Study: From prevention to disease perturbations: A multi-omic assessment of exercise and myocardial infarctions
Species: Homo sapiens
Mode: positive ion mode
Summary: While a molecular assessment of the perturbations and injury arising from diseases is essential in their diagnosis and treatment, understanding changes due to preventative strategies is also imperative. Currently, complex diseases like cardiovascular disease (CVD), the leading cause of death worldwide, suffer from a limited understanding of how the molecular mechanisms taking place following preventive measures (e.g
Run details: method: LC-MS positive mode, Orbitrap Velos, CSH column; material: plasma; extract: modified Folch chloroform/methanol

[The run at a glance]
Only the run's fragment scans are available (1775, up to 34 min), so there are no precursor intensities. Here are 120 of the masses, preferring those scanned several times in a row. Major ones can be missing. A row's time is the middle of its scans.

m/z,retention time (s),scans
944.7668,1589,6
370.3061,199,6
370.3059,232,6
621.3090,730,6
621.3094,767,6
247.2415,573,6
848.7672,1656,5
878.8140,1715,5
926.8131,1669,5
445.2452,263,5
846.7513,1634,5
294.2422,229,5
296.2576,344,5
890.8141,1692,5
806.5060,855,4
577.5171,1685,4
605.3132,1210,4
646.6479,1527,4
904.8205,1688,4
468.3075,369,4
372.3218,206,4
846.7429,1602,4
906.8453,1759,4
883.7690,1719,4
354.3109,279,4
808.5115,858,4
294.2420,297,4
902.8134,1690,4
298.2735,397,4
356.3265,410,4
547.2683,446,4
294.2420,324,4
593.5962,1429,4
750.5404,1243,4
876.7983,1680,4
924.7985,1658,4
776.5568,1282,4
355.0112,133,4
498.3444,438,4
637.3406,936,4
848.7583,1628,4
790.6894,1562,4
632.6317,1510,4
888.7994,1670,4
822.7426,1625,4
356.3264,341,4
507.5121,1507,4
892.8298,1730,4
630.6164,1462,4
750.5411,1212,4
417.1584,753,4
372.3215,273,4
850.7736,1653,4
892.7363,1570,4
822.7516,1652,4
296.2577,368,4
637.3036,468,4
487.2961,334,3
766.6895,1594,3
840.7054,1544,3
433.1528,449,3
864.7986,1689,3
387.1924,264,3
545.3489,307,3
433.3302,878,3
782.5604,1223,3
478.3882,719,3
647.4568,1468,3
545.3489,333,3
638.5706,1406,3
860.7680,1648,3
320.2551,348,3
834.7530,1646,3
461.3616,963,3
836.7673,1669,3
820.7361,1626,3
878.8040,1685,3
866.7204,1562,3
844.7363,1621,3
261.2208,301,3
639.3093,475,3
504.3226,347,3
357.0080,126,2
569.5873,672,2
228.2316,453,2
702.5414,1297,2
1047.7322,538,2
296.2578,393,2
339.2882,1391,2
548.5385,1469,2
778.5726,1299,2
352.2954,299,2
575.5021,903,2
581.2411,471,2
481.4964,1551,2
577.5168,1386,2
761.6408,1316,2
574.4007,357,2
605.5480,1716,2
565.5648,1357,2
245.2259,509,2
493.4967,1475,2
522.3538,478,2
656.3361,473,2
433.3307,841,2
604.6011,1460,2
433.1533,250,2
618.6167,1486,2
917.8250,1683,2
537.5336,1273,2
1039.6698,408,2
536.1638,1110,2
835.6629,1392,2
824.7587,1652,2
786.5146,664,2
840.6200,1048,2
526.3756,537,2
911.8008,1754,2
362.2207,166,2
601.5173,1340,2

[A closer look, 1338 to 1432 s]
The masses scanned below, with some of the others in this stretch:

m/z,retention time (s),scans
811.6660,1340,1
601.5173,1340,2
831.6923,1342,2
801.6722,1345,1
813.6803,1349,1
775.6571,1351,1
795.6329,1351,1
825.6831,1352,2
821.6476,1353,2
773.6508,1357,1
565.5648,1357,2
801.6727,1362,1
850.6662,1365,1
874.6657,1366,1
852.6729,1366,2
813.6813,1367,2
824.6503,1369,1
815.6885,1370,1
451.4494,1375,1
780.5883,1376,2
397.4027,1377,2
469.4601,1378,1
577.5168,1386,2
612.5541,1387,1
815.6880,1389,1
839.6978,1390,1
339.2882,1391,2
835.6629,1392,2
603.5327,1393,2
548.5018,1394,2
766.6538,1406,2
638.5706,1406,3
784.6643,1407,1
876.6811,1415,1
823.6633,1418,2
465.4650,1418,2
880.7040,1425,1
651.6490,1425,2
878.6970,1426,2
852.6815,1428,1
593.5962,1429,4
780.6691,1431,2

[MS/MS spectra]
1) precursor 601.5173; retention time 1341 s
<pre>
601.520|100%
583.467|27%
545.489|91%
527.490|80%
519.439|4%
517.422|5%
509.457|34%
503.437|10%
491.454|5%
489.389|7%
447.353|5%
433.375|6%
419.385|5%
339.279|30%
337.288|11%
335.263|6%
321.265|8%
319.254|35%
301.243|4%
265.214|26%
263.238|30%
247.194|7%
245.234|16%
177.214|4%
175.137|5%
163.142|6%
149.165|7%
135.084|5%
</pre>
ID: Best ion formula, uncertain: C39H69O4+.

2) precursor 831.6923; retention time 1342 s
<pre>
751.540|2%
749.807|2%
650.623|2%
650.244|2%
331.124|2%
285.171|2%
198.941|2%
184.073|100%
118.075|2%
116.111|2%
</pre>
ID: Ion C47H96N2O7P+, likely [M+H]+ of C47H95N2O7P; structure open. Estimated probability 0.81.
Fragment ions:
- 184.073 C5H15NO4P+

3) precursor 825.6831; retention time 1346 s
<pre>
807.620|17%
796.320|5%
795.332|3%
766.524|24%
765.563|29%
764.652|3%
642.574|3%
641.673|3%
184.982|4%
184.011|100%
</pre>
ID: Best ion formula, uncertain: C48H94N2O6P+. A better scan would help confirm this.

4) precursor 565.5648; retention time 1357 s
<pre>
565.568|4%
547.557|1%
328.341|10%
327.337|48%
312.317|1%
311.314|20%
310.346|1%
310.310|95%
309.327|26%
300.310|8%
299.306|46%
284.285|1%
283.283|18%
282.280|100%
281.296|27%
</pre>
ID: [M+H]+ of C36H72N2O2; probably N-[2-(hexadecanoylamino)ethyl]octadecanamide, CCCCCCCCCCCCCCCCCC(=O)NCCNC(=O)CCCCCCCCCCCCCCC or a near isomer. Estimated probability 0.73. Likely class: Fatty Acyls.
Fragment ions:
- 565.568 precursor
- 327.337 C20H43N2O+
- 310.310 C20H40NO+
- 309.327 C20H41N2+
- 299.306 C18H39N2O+
- 282.280 C18H36NO+
- 281.296 C18H37N2+

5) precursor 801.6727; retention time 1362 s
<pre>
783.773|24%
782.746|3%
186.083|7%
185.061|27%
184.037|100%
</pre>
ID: Likely the lipid SM 41:2;O2 (C46H91N2O6P, [M+H]+). The selected precursor is its M+2 isotope peak. Estimated probability 0.81.

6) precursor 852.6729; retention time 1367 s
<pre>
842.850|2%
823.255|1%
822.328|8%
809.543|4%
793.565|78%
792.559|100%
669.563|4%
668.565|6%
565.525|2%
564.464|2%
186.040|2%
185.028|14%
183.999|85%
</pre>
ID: Best ion formula, uncertain: C50H93NO7P+. The selected precursor is its M+2 isotope peak.

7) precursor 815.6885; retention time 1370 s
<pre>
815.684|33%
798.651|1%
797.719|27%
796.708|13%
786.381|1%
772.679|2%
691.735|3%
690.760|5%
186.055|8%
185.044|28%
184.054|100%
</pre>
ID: Best ion formula, uncertain: C47H94N2O6P+. The selected precursor is its M+2 isotope peak.

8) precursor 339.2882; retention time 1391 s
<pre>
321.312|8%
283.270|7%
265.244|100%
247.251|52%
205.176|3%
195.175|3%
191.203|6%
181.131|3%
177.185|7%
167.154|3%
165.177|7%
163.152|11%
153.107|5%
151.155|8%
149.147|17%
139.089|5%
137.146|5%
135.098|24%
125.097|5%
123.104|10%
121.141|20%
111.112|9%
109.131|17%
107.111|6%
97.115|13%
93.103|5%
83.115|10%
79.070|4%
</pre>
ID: Best ion formula, uncertain: C21H39O3+. A better scan would help confirm this. Some main peaks are unassigned, so the spectrum may be mixed.

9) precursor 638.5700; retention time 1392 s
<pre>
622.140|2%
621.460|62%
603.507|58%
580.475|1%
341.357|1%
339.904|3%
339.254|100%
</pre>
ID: Best ion formula, uncertain: C39H76NO5+. Some main peaks are unassigned, so the spectrum may be mixed.

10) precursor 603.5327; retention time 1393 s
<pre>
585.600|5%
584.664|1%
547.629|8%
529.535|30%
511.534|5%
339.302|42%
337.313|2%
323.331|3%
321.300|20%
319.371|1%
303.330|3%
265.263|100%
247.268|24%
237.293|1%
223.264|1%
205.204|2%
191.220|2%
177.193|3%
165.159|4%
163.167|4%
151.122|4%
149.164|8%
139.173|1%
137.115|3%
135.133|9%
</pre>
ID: The ion is C39H71O4+. A better scan would help confirm this. Some main peaks are unassigned, so the spectrum may be mixed.

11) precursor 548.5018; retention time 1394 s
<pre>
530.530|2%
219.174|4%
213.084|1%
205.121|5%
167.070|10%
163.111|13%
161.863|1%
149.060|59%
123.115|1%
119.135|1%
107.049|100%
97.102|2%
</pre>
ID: [M+NH4]+ of C35H62O3; probably Irganox 1076, CCCCCCCCCCCCCCCCCCOC(=O)CCc1cc(C(C)(C)C)c(O)c(C(C)(C)C)c1 or a near isomer. Estimated probability 0.81. Likely class: Fatty Acyls.
Fragment ions:
- 205.121 C13H17O2+
- 167.070 C9H11O3+
- 163.111 C11H15O+
- 149.060 C9H9O2+
- 107.049 C7H7O+

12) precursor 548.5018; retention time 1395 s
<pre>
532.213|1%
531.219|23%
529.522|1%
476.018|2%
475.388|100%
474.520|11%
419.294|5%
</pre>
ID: The ion is C35H66NO3+. A better scan would help confirm this. Some main peaks are unassigned, so the spectrum may be mixed.

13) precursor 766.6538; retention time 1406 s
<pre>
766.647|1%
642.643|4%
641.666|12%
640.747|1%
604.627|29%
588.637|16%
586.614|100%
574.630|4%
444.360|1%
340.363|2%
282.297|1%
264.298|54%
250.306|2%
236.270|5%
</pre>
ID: The ion is C46H88NO7+. A better scan would help confirm this.

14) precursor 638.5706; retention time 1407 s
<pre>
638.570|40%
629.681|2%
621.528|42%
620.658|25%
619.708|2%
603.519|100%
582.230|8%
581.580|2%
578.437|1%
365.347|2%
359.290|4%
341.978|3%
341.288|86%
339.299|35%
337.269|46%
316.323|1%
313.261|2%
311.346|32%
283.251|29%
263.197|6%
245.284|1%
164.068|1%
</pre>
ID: Best ion formula, uncertain: C39H76NO5+. Some main peaks are unassigned, so the spectrum may be mixed.

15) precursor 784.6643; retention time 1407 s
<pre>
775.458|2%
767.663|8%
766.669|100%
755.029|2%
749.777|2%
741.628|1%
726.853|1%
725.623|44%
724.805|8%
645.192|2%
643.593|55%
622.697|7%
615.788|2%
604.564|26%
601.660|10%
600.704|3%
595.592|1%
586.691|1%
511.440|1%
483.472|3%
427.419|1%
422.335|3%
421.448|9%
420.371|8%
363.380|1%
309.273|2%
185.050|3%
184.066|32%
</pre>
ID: Best ion formula, uncertain: C46H90NO8+.

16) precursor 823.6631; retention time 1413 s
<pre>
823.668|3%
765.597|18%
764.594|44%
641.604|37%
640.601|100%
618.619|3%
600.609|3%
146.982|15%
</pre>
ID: Ion C46H93N2NaO6P+, likely [M+Na]+ of C46H93N2O6P; structure open. Estimated probability 0.90. Likely class: Sphingolipids.
Fragment ions:
- 823.668 precursor
- 764.594 C43H84NNaO6P+ (C3H9N lost)
- 146.982 C2H5NaO4P+

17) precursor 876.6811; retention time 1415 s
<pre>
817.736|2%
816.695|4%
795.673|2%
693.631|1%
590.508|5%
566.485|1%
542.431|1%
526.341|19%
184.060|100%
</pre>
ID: Likely the lipid PC O-44:6 (C52H94NO7P, [M+H]+). A better scan would help confirm this. Estimated probability 0.77.
Fragment ions:
- 526.341 C29H51O6P+•
- 184.060 C8H10NO4+

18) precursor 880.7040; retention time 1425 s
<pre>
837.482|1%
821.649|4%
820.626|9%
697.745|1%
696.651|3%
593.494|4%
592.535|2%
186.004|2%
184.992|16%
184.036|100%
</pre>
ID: Best ion formula, uncertain: C52H97NO7P+. The selected precursor is its M+2 isotope peak.

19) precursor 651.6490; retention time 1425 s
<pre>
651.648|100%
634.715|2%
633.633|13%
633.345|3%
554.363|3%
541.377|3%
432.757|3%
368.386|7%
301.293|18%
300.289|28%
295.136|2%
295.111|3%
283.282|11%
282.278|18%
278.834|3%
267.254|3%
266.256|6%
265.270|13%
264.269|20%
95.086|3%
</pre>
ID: Likely inorganic or metal-containing ion. A better scan would help confirm this. Estimated probability 0.78.

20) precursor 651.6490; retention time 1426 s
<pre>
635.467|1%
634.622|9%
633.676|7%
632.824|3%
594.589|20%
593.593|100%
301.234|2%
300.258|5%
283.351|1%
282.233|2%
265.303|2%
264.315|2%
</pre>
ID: Likely inorganic or metal-containing ion. A better scan would help confirm this. Estimated probability 0.78.

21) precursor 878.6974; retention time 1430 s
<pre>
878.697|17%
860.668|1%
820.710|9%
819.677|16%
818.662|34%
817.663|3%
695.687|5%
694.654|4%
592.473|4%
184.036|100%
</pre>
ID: Tentatively the lipid PC O-44:5 (C52H96NO7P, [M+H]+). A better scan would help confirm this. Estimated probability 0.70.
Fragment ions:
- 878.697 precursor
- 184.036 C4H11NO5P+

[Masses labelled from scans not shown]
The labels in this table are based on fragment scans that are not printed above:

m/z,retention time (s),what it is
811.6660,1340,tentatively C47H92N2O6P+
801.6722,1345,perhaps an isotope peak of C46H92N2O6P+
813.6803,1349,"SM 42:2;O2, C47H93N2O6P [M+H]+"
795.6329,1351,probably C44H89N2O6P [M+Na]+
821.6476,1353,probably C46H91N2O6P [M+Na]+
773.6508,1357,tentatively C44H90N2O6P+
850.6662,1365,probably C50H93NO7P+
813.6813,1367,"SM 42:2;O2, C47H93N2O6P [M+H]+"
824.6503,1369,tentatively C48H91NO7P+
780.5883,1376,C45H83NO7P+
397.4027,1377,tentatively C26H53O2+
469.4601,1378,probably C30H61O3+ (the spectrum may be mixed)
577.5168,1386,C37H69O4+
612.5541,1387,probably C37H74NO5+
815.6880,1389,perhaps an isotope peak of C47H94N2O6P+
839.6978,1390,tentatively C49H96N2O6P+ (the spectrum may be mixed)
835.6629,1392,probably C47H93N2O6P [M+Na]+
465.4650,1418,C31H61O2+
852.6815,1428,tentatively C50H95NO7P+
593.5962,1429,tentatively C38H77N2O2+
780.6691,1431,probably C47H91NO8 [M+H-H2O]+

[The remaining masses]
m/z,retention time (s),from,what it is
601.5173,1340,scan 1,tentatively C39H69O4+
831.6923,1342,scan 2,probably C47H95N2O7P [M+H]+
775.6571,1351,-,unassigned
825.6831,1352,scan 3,tentatively C48H94N2O6P+
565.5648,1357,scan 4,"likely N-[2-(hexadecanoylamino)ethyl]octadecanamide or an isomer, C36H72N2O2 [M+H]+, usually a lab contaminant"
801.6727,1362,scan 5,perhaps an isotope peak of C46H92N2O6P+
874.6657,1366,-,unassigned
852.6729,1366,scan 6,perhaps an isotope peak of C50H93NO7P+
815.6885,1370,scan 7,perhaps an isotope peak of C47H94N2O6P+
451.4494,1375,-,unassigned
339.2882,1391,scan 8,tentatively C21H39O3+ (the spectrum may be mixed)
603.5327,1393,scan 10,probably C39H71O4+ (the spectrum may be mixed)
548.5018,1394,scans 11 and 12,"likely Irganox 1076 or an isomer, C35H62O3 [M+NH4]+, usually a lab contaminant"
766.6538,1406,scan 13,probably C46H88NO7+
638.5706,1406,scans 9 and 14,tentatively C39H76NO5+ (the spectrum may be mixed)
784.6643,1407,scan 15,tentatively C46H90NO8+
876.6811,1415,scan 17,"likely PC O-44:6, C52H94NO7P [M+H]+"
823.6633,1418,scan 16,probably C46H93N2O6P [M+Na]+
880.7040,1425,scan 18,perhaps an isotope peak of C52H97NO7P+
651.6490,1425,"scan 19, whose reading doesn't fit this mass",unassigned
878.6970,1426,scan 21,"tentatively PC O-44:5, C52H96NO7P [M+H]+"